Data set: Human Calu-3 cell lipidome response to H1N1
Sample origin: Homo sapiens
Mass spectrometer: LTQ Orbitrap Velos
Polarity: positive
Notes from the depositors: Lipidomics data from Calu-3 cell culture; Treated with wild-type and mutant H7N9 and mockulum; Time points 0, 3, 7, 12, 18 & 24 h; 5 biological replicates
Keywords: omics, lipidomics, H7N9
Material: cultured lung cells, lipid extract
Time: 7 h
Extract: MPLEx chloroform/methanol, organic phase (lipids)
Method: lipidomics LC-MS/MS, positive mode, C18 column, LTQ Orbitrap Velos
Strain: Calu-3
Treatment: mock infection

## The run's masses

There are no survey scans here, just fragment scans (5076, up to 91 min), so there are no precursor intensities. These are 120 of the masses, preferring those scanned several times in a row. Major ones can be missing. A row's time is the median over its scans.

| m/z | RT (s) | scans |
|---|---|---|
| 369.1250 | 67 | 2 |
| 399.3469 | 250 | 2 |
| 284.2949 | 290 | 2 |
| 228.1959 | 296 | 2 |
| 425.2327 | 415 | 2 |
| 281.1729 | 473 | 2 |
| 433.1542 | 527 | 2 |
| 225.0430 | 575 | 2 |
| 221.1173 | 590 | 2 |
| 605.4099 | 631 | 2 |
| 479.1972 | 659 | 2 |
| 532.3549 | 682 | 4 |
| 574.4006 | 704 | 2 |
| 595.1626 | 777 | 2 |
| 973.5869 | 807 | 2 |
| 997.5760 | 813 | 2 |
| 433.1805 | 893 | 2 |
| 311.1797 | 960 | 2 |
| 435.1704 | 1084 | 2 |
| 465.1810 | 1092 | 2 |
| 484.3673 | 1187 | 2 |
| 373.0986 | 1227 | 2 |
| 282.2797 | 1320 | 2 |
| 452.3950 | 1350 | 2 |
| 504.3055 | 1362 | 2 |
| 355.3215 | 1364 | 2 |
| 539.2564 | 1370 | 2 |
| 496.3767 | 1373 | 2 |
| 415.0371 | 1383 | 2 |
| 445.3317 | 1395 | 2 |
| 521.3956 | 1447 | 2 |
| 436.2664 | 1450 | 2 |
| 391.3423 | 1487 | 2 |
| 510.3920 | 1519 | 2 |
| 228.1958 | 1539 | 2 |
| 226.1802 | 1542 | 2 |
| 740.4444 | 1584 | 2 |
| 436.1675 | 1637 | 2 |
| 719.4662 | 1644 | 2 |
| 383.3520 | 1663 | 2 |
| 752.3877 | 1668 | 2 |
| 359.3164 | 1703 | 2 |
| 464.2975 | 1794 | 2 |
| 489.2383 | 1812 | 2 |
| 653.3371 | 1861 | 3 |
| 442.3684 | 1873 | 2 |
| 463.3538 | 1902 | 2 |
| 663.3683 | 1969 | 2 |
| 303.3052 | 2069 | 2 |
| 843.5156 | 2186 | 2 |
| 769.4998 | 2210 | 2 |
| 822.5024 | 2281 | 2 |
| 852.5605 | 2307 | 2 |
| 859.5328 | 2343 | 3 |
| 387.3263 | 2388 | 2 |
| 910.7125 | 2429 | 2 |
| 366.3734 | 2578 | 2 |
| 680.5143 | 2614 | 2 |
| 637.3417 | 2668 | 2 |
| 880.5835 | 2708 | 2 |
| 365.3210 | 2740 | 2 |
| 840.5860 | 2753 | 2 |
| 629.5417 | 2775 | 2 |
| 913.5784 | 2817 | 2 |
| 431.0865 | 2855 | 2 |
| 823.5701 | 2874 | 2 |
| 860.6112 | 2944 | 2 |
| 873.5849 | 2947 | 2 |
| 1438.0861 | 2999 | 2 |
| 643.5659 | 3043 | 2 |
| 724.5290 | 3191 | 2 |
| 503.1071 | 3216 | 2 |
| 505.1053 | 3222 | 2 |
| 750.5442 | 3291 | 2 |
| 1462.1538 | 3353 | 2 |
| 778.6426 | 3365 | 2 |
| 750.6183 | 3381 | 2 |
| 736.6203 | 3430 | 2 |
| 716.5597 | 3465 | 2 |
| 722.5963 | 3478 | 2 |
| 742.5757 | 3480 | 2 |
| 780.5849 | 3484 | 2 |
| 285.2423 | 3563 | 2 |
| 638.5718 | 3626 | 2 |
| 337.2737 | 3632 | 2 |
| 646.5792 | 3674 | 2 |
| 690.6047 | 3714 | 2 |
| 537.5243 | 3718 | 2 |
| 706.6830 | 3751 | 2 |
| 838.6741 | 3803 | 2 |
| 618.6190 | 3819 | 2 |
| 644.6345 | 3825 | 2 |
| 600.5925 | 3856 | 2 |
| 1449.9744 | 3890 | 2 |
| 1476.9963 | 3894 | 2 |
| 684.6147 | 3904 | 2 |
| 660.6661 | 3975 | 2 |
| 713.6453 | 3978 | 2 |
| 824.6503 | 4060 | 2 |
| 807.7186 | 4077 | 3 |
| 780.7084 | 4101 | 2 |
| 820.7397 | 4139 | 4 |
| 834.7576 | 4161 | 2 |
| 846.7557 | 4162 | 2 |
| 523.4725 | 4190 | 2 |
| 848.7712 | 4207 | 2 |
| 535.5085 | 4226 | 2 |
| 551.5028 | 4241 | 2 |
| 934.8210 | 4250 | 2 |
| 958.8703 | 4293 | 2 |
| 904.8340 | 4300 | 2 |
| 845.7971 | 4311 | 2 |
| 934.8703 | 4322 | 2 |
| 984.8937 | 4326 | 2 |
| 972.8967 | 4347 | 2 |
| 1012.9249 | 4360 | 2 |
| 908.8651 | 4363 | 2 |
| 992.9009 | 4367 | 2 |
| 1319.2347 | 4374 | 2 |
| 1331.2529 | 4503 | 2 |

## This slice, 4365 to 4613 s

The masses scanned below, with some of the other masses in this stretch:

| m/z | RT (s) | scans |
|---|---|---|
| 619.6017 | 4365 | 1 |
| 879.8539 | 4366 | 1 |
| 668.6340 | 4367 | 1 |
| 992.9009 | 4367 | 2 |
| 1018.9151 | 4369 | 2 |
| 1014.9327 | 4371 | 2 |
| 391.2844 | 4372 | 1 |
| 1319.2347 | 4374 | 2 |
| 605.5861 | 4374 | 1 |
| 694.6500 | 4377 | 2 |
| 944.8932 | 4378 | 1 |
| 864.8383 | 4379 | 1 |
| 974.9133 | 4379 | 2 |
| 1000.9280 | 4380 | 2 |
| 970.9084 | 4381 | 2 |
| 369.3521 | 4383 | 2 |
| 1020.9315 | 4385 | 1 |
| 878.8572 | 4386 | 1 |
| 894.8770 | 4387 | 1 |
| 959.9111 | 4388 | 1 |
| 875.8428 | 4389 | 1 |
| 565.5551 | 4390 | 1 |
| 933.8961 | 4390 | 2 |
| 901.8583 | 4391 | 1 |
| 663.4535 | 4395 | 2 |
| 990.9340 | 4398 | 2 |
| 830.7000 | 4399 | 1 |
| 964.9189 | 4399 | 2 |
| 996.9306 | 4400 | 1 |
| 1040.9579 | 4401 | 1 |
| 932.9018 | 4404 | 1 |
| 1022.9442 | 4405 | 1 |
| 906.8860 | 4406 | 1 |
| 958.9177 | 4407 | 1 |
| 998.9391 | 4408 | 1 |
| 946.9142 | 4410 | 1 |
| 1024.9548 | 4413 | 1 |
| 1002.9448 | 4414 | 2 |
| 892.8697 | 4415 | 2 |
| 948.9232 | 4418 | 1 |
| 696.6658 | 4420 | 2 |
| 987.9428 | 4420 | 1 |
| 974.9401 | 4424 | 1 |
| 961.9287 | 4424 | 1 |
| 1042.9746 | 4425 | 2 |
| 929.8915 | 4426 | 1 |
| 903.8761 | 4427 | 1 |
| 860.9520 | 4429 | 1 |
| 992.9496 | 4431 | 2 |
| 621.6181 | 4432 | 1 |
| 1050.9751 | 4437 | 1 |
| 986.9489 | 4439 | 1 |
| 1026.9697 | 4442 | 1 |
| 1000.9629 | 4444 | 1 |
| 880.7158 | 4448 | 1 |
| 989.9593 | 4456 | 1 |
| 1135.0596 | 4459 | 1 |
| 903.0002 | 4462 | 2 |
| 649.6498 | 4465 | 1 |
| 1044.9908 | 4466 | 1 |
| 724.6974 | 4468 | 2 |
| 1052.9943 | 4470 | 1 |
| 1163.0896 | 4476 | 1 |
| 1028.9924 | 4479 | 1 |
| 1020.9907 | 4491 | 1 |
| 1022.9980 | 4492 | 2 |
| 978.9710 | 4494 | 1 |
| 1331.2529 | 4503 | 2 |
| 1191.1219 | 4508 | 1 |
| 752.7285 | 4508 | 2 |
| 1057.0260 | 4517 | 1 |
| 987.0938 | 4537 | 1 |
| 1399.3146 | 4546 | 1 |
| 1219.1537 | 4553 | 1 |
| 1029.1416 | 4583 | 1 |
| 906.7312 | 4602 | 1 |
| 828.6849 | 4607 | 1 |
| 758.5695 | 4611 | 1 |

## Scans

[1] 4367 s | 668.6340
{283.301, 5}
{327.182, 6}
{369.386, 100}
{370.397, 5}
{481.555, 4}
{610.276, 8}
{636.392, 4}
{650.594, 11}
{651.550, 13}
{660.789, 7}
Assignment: Ion formula probably C45H82NO2+. A better scan would help confirm this.

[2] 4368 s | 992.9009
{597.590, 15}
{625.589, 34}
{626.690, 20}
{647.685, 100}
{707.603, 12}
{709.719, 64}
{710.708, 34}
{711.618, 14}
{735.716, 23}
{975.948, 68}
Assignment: Ion formula probably C65H118NO5+.

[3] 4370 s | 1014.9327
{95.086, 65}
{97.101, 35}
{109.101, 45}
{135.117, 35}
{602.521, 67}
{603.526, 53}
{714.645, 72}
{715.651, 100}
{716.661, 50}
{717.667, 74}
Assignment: Ion formula probably C65H122NO6+. The selected precursor is its M+2 isotope peak.

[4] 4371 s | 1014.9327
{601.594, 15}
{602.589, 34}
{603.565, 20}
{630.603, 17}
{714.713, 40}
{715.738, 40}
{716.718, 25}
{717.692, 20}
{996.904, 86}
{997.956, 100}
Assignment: Ion formula probably C65H122NO6+. The selected precursor is its M+2 isotope peak.

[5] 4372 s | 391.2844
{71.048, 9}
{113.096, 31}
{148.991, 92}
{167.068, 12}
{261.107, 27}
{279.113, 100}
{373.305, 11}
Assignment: Composition C24H39O4+; not identified further. A better scan would help confirm this. Some main peaks are unassigned, so the spectrum may be mixed.

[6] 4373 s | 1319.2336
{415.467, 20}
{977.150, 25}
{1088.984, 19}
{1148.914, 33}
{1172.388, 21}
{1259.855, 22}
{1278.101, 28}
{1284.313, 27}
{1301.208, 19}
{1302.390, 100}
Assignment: Ion formula probably C90H160NO4+. Another ion of the same compound would help confirm this. Some main peaks are unassigned, so the spectrum may be mixed.

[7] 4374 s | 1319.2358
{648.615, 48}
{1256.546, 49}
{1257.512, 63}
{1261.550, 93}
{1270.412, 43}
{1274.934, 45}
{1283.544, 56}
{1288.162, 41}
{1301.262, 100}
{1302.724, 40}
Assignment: Ion formula probably C90H160NO4+. Another ion of the same compound would help confirm this.

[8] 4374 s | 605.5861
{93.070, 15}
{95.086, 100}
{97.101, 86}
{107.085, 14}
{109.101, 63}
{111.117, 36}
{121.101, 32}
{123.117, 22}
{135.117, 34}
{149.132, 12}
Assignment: Ranked ion formulas (unconfirmed): C40H77O3+ 0.60. The first would be C40H76O3 as [M+H]+. Under C40H77O3+: assigned product ions: 149.132 C11H17+, 135.117 C10H15+, 123.117 C9H15+, 121.101 C9H13+, 111.117 C8H15+, 109.101 C8H13+, 107.085 C8H11+, 97.101 C7H13+, 95.086 C7H11+, 93.070 C7H9+. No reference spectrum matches.

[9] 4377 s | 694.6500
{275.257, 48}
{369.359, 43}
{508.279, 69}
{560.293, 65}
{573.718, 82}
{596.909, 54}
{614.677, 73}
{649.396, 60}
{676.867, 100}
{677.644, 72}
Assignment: Ion formula probably C47H84NO2+. A better scan would help confirm this.

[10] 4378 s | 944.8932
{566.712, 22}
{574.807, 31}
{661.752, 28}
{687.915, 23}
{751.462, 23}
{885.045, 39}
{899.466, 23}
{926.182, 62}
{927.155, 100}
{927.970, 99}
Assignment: Ion formula probably C61H116NO5+. The selected precursor is its M+2 isotope peak.

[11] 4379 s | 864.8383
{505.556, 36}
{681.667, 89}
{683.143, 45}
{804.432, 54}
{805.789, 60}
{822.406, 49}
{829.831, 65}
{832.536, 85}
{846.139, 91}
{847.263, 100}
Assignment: Ion formula probably C55H110NO5+. A better scan would help confirm this.

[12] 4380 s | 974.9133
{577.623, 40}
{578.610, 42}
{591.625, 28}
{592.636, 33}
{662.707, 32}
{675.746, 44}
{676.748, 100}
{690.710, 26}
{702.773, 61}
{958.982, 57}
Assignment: Ion formula probably C62H120NO6+.

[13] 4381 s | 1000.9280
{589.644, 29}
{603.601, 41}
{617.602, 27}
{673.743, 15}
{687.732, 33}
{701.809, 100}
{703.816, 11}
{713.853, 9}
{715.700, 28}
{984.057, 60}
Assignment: Ion formula probably C64H122NO6+.

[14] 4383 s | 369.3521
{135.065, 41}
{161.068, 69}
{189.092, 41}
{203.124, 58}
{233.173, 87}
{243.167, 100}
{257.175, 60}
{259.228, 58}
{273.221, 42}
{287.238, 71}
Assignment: Composition C27H45+; not identified further. A better scan would help confirm this. Some main peaks are unassigned, so the spectrum may be mixed.

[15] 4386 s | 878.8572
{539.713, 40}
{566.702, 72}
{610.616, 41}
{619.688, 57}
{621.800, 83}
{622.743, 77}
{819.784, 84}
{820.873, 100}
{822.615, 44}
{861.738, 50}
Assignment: Ion formula probably C56H112NO5+. A better scan would help confirm this.

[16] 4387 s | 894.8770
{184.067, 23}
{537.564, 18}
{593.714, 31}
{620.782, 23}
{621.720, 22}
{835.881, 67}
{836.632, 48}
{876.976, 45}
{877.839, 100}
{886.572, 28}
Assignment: Ion formula probably C57H114NO5+. The selected precursor is its M+2 isotope peak.

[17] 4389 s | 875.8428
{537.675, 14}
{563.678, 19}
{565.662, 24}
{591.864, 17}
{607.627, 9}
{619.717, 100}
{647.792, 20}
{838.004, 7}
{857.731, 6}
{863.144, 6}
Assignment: Ion formula probably C57H111O5+. A better scan would help confirm this.

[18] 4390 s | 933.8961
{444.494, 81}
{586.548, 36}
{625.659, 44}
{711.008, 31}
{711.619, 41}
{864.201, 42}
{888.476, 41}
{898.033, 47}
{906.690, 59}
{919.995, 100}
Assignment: Ion formula probably C59H117N2O5+. Another ion of the same compound would help confirm this.

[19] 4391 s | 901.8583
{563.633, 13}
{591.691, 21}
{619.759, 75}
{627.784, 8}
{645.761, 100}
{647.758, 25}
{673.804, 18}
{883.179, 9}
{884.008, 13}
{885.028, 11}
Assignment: Ion formula probably C59H113O5+. A better scan would help confirm this.

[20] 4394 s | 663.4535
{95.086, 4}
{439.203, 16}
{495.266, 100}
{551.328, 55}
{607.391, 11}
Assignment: Likely Tris(2,4-di-tert-butylphenyl)phosphate, CC(C)(C)c1ccc(OP(=O)(Oc2ccc(C(C)(C)C)cc2C(C)(C)C)Oc2ccc(C(C)(C)C)cc2C(C)(C)C)c(C(C)(C)C)c1 (C42H63O4P, [M+H]+).
Chance of each structure for C42H63O4P [M+H]+: Tris(2,4-di-tert-butylphenyl)phosphate, CC(C)(C)c1ccc(OP(=O)(Oc2ccc(C(C)(C)C)cc2C(C)(C)C)Oc2ccc(C(C)(C)C)cc2C(C)(C)C)c(C(C)(C)C)c1 0.80; tris(3,5-ditert-butylphenyl) phosphate, CC(C)(C)c1cc(OP(=O)(Oc2cc(C(C)(C)C)cc(C(C)(C)C)c2)Oc2cc(C(C)(C)C)cc(C(C)(C)C)c2)cc(C(C)(C)C)c1 0.04; other 0.16
Peak assignments: 95.086 = C7H11+; 439.203 = C26H32O4P+; 495.266 = C30H40O4P+; 551.328 = C34H48O4P+; 607.391 = C38H56O4P+ (loss of C4H8)

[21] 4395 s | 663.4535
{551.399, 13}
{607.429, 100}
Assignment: Likely Tris(2,4-di-tert-butylphenyl)phosphate, CC(C)(C)c1ccc(OP(=O)(Oc2ccc(C(C)(C)C)cc2C(C)(C)C)Oc2ccc(C(C)(C)C)cc2C(C)(C)C)c(C(C)(C)C)c1 (C42H63O4P, [M+H]+). A better scan would help confirm this.
Chance of each structure for C42H63O4P [M+H]+: Tris(2,4-di-tert-butylphenyl)phosphate, CC(C)(C)c1ccc(OP(=O)(Oc2ccc(C(C)(C)C)cc2C(C)(C)C)Oc2ccc(C(C)(C)C)cc2C(C)(C)C)c(C(C)(C)C)c1 0.74; tris(3,5-ditert-butylphenyl) phosphate, CC(C)(C)c1cc(OP(=O)(Oc2cc(C(C)(C)C)cc(C(C)(C)C)c2)Oc2cc(C(C)(C)C)cc(C(C)(C)C)c2)cc(C(C)(C)C)c1 0.04; other 0.22
Peak assignments: 607.429 = C39H60O3P+ (loss of C3H4O)

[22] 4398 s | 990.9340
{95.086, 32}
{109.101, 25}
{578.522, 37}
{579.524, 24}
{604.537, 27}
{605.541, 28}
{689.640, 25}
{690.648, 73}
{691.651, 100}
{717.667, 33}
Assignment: Small ions: 109.101 C8H13+, 95.086 C7H11+. No confident formula. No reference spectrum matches.

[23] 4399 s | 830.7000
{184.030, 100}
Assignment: Ion formula probably C48H97NO7P+. A better scan would help confirm this.

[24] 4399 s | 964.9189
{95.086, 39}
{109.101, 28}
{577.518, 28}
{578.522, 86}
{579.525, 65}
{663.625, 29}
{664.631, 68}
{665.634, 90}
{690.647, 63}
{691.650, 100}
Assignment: Small ions: 109.101 C8H13+, 95.086 C7H11+. No confident formula. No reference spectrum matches.

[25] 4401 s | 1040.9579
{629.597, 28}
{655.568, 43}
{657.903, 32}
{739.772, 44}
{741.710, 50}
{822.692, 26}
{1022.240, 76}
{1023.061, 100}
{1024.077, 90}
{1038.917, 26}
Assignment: Ion formula probably C67H126NO6+.

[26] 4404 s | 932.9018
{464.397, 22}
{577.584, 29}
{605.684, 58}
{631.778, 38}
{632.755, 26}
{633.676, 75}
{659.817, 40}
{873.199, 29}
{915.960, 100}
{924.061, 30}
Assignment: Ion formula probably C60H118NO5+.

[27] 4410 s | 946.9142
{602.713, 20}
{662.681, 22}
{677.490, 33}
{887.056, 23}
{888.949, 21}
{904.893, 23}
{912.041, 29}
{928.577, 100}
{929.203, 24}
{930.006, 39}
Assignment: Ion formula probably C61H120NO5+. Another ion of the same compound would help confirm this.

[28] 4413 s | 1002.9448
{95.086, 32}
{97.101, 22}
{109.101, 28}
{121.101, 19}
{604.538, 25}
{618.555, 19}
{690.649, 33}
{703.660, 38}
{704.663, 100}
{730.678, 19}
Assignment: [M+NH4]+ of TG 61:2, C64H120O6 (rule-based lipid annotation).
Peak assignments: 95.086 = C7H11+; 97.101 = C7H13+; 109.101 = C8H13+; 121.101 = C9H13+; 703.660 = C46H87O4+

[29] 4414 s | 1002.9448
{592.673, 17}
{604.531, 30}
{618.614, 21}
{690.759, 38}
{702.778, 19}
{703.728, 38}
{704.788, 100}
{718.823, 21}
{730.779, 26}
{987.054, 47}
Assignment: Ion formula probably C64H124NO6+.

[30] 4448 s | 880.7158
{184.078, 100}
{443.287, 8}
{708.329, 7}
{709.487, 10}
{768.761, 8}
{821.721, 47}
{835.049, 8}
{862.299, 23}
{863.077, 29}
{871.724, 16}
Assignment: Ion formula probably C52H99NO7P+.

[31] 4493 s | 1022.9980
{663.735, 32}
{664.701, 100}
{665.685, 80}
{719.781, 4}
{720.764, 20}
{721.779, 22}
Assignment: Composition C65H130NO6+; not identified further. The selected precursor is its M+2 isotope peak.

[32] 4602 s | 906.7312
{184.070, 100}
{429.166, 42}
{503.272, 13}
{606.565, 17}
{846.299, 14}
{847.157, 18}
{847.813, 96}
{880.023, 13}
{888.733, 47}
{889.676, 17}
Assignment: Ion formula probably C54H101NO7P+.

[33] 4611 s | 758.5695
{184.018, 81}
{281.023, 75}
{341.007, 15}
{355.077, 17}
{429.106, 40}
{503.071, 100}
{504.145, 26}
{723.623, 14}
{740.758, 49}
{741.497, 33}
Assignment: Ion formula probably C42H81NO8P+. Some main peaks are unassigned, so the spectrum may be mixed.

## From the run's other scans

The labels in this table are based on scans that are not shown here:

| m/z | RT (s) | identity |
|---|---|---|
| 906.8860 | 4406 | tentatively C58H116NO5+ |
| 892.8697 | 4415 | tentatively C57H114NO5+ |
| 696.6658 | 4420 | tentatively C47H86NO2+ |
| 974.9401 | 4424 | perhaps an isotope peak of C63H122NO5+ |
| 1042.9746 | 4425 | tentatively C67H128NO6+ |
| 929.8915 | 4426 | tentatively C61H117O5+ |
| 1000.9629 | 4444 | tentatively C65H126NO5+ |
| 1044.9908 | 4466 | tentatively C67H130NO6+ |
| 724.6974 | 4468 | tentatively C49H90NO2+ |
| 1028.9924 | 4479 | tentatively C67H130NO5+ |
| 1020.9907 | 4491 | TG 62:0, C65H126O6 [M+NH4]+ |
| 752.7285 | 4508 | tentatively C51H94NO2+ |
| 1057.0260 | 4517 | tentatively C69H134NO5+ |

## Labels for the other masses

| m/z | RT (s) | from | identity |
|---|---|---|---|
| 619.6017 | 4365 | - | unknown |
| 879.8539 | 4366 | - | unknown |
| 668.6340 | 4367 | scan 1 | tentatively C45H82NO2+ |
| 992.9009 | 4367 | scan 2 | tentatively C65H118NO5+ |
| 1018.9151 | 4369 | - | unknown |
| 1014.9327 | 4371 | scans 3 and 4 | perhaps an isotope peak of C65H122NO6+ |
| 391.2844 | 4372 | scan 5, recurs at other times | probably C24H39O4+ (the spectrum may be mixed) (perhaps background, or a peak's tail) |
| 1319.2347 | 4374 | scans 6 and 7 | tentatively C90H160NO4+ (the spectrum may be mixed) |
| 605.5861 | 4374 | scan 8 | unknown |
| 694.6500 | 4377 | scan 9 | tentatively C47H84NO2+ |
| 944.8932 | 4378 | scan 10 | perhaps an isotope peak of C61H116NO5+ |
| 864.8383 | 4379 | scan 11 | tentatively C55H110NO5+ |
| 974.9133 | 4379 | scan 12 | tentatively C62H120NO6+ |
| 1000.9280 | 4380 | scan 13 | tentatively C64H122NO6+ |
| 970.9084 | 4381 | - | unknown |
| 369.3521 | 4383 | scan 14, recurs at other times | probably C27H45+ (the spectrum may be mixed) (perhaps background, or a peak's tail) |
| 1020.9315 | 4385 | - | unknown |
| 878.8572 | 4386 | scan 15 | tentatively C56H112NO5+ |
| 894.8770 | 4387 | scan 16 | perhaps an isotope peak of C57H114NO5+ |
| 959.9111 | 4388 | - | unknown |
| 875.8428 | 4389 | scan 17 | tentatively C57H111O5+ |
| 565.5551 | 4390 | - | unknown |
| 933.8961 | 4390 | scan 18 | tentatively C59H117N2O5+ |
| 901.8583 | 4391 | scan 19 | tentatively C59H113O5+ |
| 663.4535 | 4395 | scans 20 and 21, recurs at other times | likely Tris(2,4-di-tert-butylphenyl)phosphate, C42H63O4P [M+H]+, usually a lab contaminant (perhaps background, or a peak's tail) |
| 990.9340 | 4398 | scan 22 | unknown |
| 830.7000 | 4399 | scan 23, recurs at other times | tentatively C48H97NO7P+ (perhaps background, or a peak's tail) |
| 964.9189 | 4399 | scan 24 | unknown |
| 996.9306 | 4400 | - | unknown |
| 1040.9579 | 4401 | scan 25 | tentatively C67H126NO6+ |
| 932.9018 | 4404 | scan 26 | tentatively C60H118NO5+ |
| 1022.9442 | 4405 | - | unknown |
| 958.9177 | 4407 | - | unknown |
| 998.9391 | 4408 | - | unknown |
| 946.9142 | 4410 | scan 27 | tentatively C61H120NO5+ |
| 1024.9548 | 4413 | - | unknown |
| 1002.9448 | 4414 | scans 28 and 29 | TG 61:2, C64H120O6 [M+NH4]+ |
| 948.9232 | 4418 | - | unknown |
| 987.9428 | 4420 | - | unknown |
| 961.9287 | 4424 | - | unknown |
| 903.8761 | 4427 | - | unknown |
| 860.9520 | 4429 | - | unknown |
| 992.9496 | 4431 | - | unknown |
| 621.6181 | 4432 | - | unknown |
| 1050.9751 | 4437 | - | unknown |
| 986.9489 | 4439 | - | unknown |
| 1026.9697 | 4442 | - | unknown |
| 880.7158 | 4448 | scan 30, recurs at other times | tentatively C52H99NO7P+ (perhaps background, or a peak's tail) |
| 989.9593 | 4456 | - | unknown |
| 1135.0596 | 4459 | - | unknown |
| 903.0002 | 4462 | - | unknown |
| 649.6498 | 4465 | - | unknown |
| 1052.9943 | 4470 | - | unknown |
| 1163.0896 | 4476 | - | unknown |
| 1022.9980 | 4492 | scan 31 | perhaps an isotope peak of C65H130NO6+ |
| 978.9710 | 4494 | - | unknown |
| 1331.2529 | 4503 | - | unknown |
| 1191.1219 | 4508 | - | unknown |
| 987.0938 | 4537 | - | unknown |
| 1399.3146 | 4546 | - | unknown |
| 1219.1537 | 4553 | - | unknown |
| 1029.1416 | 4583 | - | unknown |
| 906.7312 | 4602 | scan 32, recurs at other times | tentatively C54H101NO7P+ (perhaps background, or a peak's tail) |
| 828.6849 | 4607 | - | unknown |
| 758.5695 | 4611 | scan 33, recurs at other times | tentatively C42H81NO8P+ (the spectrum may be mixed) (perhaps background, or a peak's tail) |